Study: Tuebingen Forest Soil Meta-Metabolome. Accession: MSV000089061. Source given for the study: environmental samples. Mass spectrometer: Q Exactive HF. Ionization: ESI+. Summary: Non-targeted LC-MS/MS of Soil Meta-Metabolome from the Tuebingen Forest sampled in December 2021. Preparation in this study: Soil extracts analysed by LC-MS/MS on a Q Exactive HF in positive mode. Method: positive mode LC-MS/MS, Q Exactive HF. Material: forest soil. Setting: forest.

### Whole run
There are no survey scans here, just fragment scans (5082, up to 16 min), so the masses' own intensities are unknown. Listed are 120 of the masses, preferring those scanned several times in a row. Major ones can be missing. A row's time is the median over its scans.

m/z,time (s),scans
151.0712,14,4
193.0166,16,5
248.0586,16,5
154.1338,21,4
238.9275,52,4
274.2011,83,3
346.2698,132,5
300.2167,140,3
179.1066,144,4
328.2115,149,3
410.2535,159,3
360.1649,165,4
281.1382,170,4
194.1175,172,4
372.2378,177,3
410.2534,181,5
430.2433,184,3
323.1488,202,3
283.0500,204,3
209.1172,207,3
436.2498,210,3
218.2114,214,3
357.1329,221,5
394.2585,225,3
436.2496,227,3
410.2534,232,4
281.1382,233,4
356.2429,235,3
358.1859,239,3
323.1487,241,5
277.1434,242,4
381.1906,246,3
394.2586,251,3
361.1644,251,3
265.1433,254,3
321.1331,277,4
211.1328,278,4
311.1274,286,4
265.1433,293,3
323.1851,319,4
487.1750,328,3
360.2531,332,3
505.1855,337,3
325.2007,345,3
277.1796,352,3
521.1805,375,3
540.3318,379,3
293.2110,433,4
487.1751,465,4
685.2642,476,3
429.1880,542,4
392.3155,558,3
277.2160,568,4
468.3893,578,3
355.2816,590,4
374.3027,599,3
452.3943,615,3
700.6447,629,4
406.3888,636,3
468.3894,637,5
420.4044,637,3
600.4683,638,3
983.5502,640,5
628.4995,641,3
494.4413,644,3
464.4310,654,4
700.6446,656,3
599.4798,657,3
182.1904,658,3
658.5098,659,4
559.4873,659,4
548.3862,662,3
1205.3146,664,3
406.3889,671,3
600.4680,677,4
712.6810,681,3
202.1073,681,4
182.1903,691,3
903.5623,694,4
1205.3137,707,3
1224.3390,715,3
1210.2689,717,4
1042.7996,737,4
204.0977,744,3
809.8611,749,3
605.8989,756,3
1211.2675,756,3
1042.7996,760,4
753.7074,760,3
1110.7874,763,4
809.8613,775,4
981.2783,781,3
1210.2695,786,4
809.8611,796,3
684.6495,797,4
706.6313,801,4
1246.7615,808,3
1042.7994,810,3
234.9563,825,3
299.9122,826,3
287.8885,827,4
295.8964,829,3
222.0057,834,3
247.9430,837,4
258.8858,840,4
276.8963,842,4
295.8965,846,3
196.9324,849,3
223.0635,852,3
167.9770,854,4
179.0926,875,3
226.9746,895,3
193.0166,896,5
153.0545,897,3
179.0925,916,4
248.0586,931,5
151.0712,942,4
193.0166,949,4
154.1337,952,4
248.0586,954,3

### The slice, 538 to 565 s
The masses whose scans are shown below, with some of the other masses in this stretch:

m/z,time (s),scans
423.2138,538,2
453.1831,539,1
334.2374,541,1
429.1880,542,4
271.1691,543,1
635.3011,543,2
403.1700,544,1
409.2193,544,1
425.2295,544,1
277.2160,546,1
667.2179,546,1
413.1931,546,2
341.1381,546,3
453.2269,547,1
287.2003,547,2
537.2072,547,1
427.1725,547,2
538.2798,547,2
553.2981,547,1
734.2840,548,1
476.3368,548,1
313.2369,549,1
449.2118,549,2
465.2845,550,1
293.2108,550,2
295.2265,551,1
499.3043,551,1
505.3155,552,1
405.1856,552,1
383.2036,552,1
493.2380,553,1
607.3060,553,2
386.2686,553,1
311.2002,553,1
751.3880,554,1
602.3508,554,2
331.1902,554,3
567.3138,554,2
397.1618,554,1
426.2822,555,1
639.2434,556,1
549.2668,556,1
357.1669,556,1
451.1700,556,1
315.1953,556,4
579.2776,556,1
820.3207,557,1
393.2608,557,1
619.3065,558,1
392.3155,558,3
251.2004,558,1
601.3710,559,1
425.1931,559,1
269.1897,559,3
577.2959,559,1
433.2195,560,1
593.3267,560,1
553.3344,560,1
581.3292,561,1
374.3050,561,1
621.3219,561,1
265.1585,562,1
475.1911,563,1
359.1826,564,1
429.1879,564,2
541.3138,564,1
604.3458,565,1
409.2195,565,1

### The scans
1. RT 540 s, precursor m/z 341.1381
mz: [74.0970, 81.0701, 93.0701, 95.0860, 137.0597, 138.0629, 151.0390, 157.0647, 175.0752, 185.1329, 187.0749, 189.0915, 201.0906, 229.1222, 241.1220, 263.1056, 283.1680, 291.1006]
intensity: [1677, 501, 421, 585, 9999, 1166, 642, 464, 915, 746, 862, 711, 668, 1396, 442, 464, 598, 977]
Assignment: Ion formula C20H21O5+; adduct and structure open.
Possible structures (probability): pinoresinol, COc1cc(C2OCC3C(c4ccc(O)c(OC)c4)OCC23)ccc1O as [M+H-H2O]+ (0.23); COc1cc(C2OCC3C(c4ccc5c(c4)CO5)OCC23)ccc1O as [M+H]+ (0.03); other (0.74)
Assigned peaks: 81.0701 C6H9+; 93.0701 C7H9+; 95.0860 C7H11+; 137.0597 C8H9O2+; 151.0390 C8H7O3+; 157.0647 C11H9O+; 175.0752 C11H11O2+; 185.1329 C14H17+; 187.0749 C12H11O2+; 189.0915 C12H13O2+; 201.0906 C13H13O2+; 229.1222 C15H17O2+; 241.1220 C16H17O2+

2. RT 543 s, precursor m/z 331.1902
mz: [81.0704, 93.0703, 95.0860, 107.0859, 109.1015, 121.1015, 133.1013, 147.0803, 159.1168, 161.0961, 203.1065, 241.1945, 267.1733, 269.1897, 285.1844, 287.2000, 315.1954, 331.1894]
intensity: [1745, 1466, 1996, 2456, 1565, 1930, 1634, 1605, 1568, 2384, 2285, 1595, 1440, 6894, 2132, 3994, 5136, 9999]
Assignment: Ion formula C20H27O4+; adduct and structure open.
Assigned peaks: 81.0704 C6H9+; 93.0703 C7H9+; 95.0860 C7H11+; 107.0859 C8H11+; 109.1015 C8H13+; 161.0961 C11H13O+; 203.1065 C13H15O2+; 241.1945 C18H25+ (loss of C2H2O4); 269.1897 C19H25O+ (loss of CH2O3); 285.1844 C19H25O2+ (loss of CH2O2); 331.1894 precursor

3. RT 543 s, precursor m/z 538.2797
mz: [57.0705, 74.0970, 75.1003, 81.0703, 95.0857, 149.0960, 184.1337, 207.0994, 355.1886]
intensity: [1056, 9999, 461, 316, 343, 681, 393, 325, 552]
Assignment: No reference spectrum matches. Formula: undetermined. By mass alone: 74.0970 C4H12N+.

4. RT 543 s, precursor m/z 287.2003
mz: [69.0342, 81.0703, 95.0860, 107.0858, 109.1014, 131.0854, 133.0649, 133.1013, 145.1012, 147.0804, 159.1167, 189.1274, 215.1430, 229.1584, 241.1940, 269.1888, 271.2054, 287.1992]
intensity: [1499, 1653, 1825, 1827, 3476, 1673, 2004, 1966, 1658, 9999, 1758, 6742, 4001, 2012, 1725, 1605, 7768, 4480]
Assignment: Ion formula C19H27O2+; adduct and structure open.
Assigned peaks: 69.0342 C4H5O+; 81.0703 C6H9+; 95.0860 C7H11+; 107.0858 C8H11+; 109.1014 C8H13+; 133.0649 C9H9O+; 189.1274 C13H17O+ (loss of C6H10O); 215.1430 C15H19O+ (loss of C4H8O); 229.1584 C16H21O+ (loss of C3H6O); 287.1992 precursor

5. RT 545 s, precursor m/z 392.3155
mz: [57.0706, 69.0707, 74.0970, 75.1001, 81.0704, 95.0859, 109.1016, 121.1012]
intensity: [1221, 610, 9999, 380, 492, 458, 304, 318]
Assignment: Ion formula C24H42NO3+; adduct and structure open.
Assigned peaks: 57.0706 C4H9+; 69.0707 C5H9+; 81.0704 C6H9+; 95.0859 C7H11+

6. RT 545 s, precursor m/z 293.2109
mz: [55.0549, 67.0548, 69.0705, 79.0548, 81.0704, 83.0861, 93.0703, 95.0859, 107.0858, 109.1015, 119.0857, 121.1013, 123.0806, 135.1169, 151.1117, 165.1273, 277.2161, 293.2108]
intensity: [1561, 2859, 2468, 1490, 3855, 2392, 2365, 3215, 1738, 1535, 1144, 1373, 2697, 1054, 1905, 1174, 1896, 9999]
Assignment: Ion formula C18H29O3+; adduct and structure open. Likely class: Fatty Acyls.
Assigned peaks: 55.0549 C4H7+; 67.0548 C5H7+; 69.0705 C5H9+; 79.0548 C6H7+; 81.0704 C6H9+; 83.0861 C6H11+; 93.0703 C7H9+; 95.0859 C7H11+; 107.0858 C8H11+; 109.1015 C8H13+; 119.0857 C9H11+; 123.0806 C8H11O+; 135.1169 C10H15+; 151.1117 C10H15O+; 165.1273 C11H17O+; 293.2108 precursor

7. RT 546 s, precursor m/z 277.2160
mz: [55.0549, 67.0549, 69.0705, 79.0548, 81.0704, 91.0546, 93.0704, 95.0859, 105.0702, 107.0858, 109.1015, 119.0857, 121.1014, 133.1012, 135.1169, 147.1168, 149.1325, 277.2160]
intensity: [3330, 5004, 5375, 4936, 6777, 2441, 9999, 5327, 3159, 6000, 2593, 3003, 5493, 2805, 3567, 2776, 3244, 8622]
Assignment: Ion formula C18H29O2+; adduct and structure open.
Assigned peaks: 55.0549 C4H7+; 67.0549 C5H7+; 69.0705 C5H9+; 79.0548 C6H7+; 81.0704 C6H9+; 91.0546 C7H7+; 93.0704 C7H9+; 95.0859 C7H11+; 105.0702 C8H9+; 107.0858 C8H11+; 109.1015 C8H13+; 119.0857 C9H11+; 135.1169 C10H15+; 149.1325 C11H17+; 277.2160 precursor

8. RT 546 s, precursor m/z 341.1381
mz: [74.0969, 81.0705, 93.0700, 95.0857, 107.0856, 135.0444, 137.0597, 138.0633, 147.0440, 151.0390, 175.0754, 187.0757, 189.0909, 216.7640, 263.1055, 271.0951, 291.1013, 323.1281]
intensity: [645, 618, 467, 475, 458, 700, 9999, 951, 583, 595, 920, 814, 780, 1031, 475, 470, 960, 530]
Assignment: Ion formula C20H21O5+; adduct and structure open.
Assigned peaks: 81.0705 C6H9+; 93.0700 C7H9+; 95.0857 C7H11+; 107.0856 C8H11+; 135.0444 C8H7O2+; 137.0597 C8H9O2+; 147.0440 C9H7O2+; 151.0390 C8H7O3+; 175.0754 C11H11O2+; 187.0757 C12H11O2+; 189.0909 C12H13O2+; 291.1013 C19H15O3+; 323.1281 C20H19O4+ (loss of H2O)

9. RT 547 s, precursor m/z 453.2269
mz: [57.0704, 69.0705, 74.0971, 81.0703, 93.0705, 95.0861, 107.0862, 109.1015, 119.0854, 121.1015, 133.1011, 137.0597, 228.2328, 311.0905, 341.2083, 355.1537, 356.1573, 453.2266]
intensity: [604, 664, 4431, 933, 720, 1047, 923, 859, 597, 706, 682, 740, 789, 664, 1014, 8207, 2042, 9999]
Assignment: Tentative composition C27H33O6+. This ion alone may not settle the call.
Assigned peaks: 57.0704 C4H9+; 69.0705 C5H9+; 81.0703 C6H9+; 93.0705 C7H9+; 95.0861 C7H11+; 107.0862 C8H11+; 109.1015 C8H13+; 119.0854 C9H11+; 137.0597 C8H9O2+; 355.1537 C21H23O5+ (loss of C6H10O); 453.2266 precursor

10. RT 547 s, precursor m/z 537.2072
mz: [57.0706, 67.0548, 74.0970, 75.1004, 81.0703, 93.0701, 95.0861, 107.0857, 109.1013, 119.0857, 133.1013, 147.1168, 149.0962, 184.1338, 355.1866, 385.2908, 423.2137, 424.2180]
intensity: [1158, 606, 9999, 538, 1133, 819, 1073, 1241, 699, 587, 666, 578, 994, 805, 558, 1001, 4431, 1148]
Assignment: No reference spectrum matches. Candidate ion formulas, none certain: C25H33N2O11+ 0.23. By mass alone: 119.0857 C9H11+, 109.1013 C8H13+, 107.0857 C8H11+, 95.0861 C7H11+, 93.0701 C7H9+, 81.0703 C6H9+, 74.0970 C4H12N+.

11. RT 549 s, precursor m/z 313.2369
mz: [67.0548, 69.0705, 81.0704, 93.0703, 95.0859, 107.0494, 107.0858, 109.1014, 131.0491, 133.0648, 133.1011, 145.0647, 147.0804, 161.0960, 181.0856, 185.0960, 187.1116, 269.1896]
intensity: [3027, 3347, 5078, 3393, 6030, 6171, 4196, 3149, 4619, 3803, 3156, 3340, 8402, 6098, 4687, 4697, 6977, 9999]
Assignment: Likely formula C18H32O4 ([M+H]+, ion C18H33O4+).
Assigned peaks: 67.0548 C5H7+; 69.0705 C5H9+; 81.0704 C6H9+; 93.0703 C7H9+; 95.0859 C7H11+; 107.0494 C7H7O+; 107.0858 C8H11+; 109.1014 C8H13+; 131.0491 C9H7O+; 133.0648 C9H9O+; 145.0647 C10H9O+; 161.0960 C11H13O+

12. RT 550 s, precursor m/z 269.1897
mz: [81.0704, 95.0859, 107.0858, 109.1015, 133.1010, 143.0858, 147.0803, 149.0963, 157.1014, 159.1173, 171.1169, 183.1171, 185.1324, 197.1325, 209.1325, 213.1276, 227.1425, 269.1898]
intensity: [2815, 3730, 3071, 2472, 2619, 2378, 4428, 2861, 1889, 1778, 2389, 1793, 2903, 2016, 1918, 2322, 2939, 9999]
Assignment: Ion formula C19H25O+; adduct and structure open.
Assigned peaks: 81.0704 C6H9+; 95.0859 C7H11+; 107.0858 C8H11+; 109.1015 C8H13+; 143.0858 C11H11+; 157.1014 C12H13+; 171.1169 C13H15+ (loss of C6H10O); 183.1171 C14H15+ (loss of C5H10O); 185.1324 C14H17+ (loss of C5H8O); 197.1325 C15H17+ (loss of C4H8O); 209.1325 C16H17+ (loss of C3H8O); 213.1276 C15H17O+ (loss of C4H8); 227.1425 C16H19O+ (loss of C3H6); 269.1898 precursor

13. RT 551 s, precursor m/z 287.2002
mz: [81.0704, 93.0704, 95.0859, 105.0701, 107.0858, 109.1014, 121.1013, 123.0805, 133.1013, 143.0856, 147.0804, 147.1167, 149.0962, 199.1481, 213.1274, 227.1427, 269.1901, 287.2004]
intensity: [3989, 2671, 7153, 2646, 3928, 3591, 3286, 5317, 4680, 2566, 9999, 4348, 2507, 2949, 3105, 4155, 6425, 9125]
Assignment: Ion formula C19H27O2+; adduct and structure open.
Assigned peaks: 81.0704 C6H9+; 93.0704 C7H9+; 95.0859 C7H11+; 105.0701 C8H9+; 107.0858 C8H11+; 109.1014 C8H13+; 123.0805 C8H11O+; 143.0856 C11H11+; 199.1481 C15H19+ (loss of C4H8O2); 213.1274 C15H17O+ (loss of C4H10O); 227.1427 C16H19O+ (loss of C3H8O); 269.1901 C19H25O+ (loss of H2O); 287.2004 precursor

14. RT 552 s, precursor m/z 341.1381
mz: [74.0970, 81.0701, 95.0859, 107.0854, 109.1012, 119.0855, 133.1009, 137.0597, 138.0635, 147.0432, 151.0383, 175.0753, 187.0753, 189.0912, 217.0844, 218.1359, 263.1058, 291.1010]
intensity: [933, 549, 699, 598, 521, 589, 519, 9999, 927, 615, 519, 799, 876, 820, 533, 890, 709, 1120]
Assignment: Ion formula C20H21O5+; adduct and structure open.
Possible structures (probability): pinoresinol, COc1cc(C2OCC3C(c4ccc(O)c(OC)c4)OCC23)ccc1O as [M+H-H2O]+ (0.23); COc1cc(C2OCC3C(c4ccc5c(c4)CO5)OCC23)ccc1O as [M+H]+ (0.03); other (0.74)
Assigned peaks: 81.0701 C6H9+; 95.0859 C7H11+; 107.0854 C8H11+; 109.1012 C8H13+; 119.0855 C9H11+; 137.0597 C8H9O2+; 151.0383 C8H7O3+; 175.0753 C11H11O2+; 187.0753 C12H11O2+; 189.0912 C12H13O2+

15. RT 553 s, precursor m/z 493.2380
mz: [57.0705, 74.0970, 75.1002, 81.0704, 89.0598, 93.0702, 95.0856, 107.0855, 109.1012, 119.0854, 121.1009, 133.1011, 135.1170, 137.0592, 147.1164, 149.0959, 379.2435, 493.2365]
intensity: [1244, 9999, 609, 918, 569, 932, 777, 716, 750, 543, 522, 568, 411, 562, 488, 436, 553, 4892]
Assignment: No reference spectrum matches. Candidate ion formulas, none certain: C21H37N2O11+ 0.08. By mass alone: 119.0854 C9H11+, 109.1012 C8H13+, 107.0855 C8H11+, 95.0856 C7H11+, 93.0702 C7H9+, 89.0598 C4H9O2+, 81.0704 C6H9+, 74.0970 C4H12N+.

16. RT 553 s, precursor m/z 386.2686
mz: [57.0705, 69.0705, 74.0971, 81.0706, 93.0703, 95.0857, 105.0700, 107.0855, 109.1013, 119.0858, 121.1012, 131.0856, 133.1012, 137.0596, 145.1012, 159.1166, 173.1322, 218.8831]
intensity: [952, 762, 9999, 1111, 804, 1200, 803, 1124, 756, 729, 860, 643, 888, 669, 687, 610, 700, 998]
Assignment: Tentative composition C24H36NO3+. This scan alone may not settle the call.
Assigned peaks: 57.0705 C4H9+; 69.0705 C5H9+; 74.0971 C4H12N+; 81.0706 C6H9+; 93.0703 C7H9+; 95.0857 C7H11+; 105.0700 C8H9+; 107.0855 C8H11+; 109.1013 C8H13+; 119.0858 C9H11+; 137.0596 C8H9O2+; 173.1322 C13H17+

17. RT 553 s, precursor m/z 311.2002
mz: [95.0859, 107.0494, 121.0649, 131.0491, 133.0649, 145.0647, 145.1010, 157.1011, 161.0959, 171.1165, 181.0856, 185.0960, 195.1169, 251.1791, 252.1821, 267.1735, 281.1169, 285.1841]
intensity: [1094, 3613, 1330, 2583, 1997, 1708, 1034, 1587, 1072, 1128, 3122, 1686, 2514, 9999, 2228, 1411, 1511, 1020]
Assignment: Tentative composition C21H27O2+.
Assigned peaks: 95.0859 C7H11+; 107.0494 C7H7O+; 121.0649 C8H9O+; 131.0491 C9H7O+; 133.0649 C9H9O+; 145.0647 C10H9O+; 157.1011 C12H13+; 161.0959 C11H13O+; 171.1165 C13H15+; 185.0960 C13H13O+; 195.1169 C15H15+; 251.1791 C19H23+ (loss of C2H4O2)

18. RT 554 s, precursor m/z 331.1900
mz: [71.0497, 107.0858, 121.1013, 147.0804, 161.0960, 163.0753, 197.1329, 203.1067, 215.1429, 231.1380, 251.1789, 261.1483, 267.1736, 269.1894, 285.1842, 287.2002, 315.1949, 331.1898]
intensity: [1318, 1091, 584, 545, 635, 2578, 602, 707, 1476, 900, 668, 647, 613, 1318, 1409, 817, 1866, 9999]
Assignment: Likely formula C20H26O4 ([M+H]+, ion C20H27O4+).
Assigned peaks: 71.0497 C4H7O+; 107.0858 C8H11+; 161.0960 C11H13O+; 163.0753 C10H11O2+; 197.1329 C15H17+; 203.1067 C13H15O2+; 215.1429 C15H19O+; 231.1380 C15H19O2+; 251.1789 C19H23+ (loss of CH4O4); 261.1483 C16H21O3+ (loss of C4H6O); 287.2002 C19H27O2+ (loss of CO2); 331.1898 precursor

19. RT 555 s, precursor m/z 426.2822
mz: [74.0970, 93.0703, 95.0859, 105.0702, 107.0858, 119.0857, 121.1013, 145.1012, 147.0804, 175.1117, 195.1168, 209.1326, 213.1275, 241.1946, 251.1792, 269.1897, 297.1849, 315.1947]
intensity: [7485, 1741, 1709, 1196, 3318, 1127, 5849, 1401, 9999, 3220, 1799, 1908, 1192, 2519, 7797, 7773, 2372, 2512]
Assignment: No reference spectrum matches. Candidate ion formulas, none certain: C27H40NOS+ 0.16. By mass alone: 119.0857 C9H11+, 107.0858 C8H11+, 105.0702 C8H9+, 95.0859 C7H11+, 93.0703 C7H9+, 74.0970 C4H12N+.

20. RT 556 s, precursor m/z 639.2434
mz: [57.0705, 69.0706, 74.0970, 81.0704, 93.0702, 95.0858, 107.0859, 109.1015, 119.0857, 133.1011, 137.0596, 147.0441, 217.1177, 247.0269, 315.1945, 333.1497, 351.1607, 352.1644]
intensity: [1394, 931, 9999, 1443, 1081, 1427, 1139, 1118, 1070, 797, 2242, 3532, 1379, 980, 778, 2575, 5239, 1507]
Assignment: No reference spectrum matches. Formula: undetermined. By mass alone: 119.0857 C9H11+, 109.1015 C8H13+, 107.0859 C8H11+, 95.0858 C7H11+, 93.0702 C7H9+, 81.0704 C6H9+, 74.0970 C4H12N+.

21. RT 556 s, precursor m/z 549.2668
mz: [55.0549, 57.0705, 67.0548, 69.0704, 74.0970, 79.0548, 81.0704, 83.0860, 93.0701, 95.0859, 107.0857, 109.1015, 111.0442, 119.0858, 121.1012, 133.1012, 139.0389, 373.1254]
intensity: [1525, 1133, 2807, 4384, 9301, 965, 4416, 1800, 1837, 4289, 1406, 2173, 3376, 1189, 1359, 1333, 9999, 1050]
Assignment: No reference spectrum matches. Formula: undetermined. By mass alone: 139.0389 C7H7O3+, 119.0858 C9H11+, 111.0442 C6H7O2+, 109.1015 C8H13+, 107.0857 C8H11+, 95.0859 C7H11+, 93.0701 C7H9+, 83.0860 C6H11+, 81.0704 C6H9+, 79.0548 C6H7+, 74.0970 C4H12N+, 69.0704 C5H9+, 67.0548 C5H7+.

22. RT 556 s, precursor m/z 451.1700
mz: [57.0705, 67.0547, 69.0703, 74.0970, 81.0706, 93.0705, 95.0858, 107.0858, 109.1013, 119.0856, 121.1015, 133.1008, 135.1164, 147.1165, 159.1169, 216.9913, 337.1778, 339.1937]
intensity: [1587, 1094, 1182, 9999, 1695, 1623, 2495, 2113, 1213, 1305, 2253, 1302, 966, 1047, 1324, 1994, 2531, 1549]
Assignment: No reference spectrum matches. Formula: undetermined. By mass alone: 119.0856 C9H11+, 109.1013 C8H13+, 107.0858 C8H11+, 95.0858 C7H11+, 93.0705 C7H9+, 74.0970 C4H12N+, 69.0703 C5H9+, 67.0547 C5H7+.

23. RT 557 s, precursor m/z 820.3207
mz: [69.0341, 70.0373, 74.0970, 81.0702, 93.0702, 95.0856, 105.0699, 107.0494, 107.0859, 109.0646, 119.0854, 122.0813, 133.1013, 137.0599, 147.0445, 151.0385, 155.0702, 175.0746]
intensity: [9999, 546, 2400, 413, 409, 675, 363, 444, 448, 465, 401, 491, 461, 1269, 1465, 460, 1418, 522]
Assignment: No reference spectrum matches. Formula: undetermined. By mass alone: 155.0702 C8H11O3+, 137.0599 C8H9O2+, 95.0856 C7H11+, 74.0970 C4H12N+, 69.0341 C4H5O+.

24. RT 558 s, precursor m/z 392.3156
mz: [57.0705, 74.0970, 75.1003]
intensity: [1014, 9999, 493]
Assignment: Tentative composition C24H42NO3+.
Assigned peaks: 57.0705 C4H9+; 74.0970 C4H12N+

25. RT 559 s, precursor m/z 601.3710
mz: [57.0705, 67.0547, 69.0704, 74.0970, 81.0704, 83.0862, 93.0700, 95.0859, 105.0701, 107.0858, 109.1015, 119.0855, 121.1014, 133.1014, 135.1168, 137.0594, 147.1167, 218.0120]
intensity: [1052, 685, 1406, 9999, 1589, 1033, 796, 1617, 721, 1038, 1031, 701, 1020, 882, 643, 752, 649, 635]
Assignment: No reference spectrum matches. Formula: undetermined. By mass alone: 135.1168 C10H15+, 119.0855 C9H11+, 109.1015 C8H13+, 107.0858 C8H11+, 105.0701 C8H9+, 95.0859 C7H11+, 93.0700 C7H9+, 81.0704 C6H9+, 74.0970 C4H12N+, 69.0704 C5H9+, 67.0547 C5H7+.

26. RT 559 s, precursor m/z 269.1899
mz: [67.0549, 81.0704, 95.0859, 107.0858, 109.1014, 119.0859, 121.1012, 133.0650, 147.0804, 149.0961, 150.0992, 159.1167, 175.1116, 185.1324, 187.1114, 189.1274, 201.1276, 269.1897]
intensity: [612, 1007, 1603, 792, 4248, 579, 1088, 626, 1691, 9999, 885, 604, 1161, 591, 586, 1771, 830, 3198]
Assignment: Ion formula C19H25O+; adduct and structure open.
Assigned peaks: 67.0549 C5H7+; 81.0704 C6H9+; 95.0859 C7H11+; 107.0858 C8H11+; 109.1014 C8H13+; 119.0859 C9H11+; 133.0650 C9H9O+; 175.1116 C12H15O+ (loss of C7H10); 185.1324 C14H17+ (loss of C5H8O); 187.1114 C13H15O+ (loss of C6H10); 189.1274 C13H17O+ (loss of C6H8); 201.1276 C14H17O+ (loss of C5H8); 269.1897 precursor

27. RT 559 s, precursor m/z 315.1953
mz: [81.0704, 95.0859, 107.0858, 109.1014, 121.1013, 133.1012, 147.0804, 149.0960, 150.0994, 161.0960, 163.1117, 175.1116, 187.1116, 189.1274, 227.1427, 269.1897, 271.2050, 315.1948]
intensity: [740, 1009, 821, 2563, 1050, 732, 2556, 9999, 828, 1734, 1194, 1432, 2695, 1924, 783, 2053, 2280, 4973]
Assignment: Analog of 9-hydroxy-1,4a-dimethyl-7-propan-2-yl-2,3,4,9,10,10a-hexahydrophenanthrene-1-carboxylic acid (CC(C)c1ccc2c(c1)C(O)CC1C(C)(C(=O)O)CCCC21C); mass difference -2.0157, -H2. (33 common, 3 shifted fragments) So [M+H]+ of C20H26O3. Suggests two fewer hydrogens (one more ring or double bond). The link is tentative.
Assigned peaks: 81.0704 C6H9+; 95.0859 C7H11+; 107.0858 C8H11+; 109.1014 C8H13+; 161.0960 C11H13O+; 163.1117 C11H15O+; 175.1116 C12H15O+; 187.1116 C13H15O+; 189.1274 C13H17O+; 269.1897 C19H25O+ (loss of CH2O2); 315.1948 precursor

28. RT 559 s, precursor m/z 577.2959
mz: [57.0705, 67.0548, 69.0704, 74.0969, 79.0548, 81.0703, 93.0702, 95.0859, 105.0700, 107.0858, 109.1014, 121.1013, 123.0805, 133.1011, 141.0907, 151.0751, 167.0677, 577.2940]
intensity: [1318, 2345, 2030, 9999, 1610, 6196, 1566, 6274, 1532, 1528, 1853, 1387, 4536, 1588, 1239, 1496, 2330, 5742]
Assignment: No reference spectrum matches. Formula: undetermined. By mass alone: 123.0805 C8H11O+, 109.1014 C8H13+, 107.0858 C8H11+, 105.0700 C8H9+, 95.0859 C7H11+, 93.0702 C7H9+, 81.0703 C6H9+, 79.0548 C6H7+, 74.0969 C4H12N+, 69.0704 C5H9+, 67.0548 C5H7+.

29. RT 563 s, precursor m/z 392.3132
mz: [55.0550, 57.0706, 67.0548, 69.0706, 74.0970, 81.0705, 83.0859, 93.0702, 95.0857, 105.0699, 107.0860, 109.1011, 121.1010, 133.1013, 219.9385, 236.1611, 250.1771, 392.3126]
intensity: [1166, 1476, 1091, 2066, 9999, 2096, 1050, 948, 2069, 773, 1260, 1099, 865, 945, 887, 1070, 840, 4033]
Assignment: Likely formula C22H43NO3 ([M+Na]+, ion C22H43NNaO3+). This ion alone may not settle the call.
Assigned peaks: 55.0550 C4H7+; 57.0706 C4H9+; 67.0548 C5H7+; 69.0706 C5H9+; 74.0970 C4H12N+; 81.0705 C6H9+; 83.0859 C6H11+; 93.0702 C7H9+; 95.0857 C7H11+; 105.0699 C8H9+; 107.0860 C8H11+; 109.1011 C8H13+; 392.3126 precursor

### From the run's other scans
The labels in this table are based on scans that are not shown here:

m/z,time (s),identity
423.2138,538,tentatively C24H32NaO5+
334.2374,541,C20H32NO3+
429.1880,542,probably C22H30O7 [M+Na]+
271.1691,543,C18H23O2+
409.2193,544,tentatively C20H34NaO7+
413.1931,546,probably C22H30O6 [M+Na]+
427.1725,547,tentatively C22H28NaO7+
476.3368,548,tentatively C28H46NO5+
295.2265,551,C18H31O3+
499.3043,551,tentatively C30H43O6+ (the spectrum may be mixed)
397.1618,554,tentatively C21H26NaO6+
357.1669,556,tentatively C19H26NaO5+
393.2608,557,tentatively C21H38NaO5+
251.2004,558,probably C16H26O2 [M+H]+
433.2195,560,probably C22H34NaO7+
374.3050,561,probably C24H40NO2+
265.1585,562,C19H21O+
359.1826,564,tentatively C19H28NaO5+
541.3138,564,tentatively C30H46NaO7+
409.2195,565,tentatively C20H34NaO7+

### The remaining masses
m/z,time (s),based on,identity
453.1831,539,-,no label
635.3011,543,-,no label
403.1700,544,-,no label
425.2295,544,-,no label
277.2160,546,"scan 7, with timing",probably [M+H-2H2O]+ of the molecule that gives 313.2369 (C18H32O4)
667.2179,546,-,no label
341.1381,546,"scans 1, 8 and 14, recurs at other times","C20H21O5+ (perhaps background, or a peak's tail)"
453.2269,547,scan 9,tentatively C27H33O6+
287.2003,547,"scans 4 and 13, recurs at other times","C19H27O2+ (perhaps background, or a peak's tail)"
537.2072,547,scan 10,no label
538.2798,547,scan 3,no label
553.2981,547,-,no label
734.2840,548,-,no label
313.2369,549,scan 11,probably C18H32O4 [M+H]+
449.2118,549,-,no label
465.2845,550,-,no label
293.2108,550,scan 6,C18H29O3+
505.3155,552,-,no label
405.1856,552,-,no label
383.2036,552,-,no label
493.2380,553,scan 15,no label
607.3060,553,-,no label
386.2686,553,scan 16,tentatively C24H36NO3+
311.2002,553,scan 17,tentatively C21H27O2+
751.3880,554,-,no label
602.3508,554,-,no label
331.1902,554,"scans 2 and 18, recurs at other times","probably C20H26O4 [M+H]+ (perhaps background, or a peak's tail)"
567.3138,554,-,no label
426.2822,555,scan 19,no label
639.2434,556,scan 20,no label
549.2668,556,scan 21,no label
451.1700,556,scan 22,no label
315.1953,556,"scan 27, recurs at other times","probably C20H26O3 [M+H]+ (perhaps background, or a peak's tail)"
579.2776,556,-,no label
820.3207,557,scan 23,no label
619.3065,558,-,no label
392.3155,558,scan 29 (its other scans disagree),probably C22H43NO3 [M+Na]+
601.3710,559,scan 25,no label
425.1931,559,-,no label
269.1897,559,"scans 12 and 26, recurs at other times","C19H25O+ (perhaps background, or a peak's tail)"
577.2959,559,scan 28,no label
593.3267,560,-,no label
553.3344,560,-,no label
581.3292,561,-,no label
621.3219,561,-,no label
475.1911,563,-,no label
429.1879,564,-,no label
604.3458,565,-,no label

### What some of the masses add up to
- At 549 s, 2 masses probably come from one molecule, C18H32O4: 313.2369 [M+H]+ and 277.2160 [M+H-2H2O]+.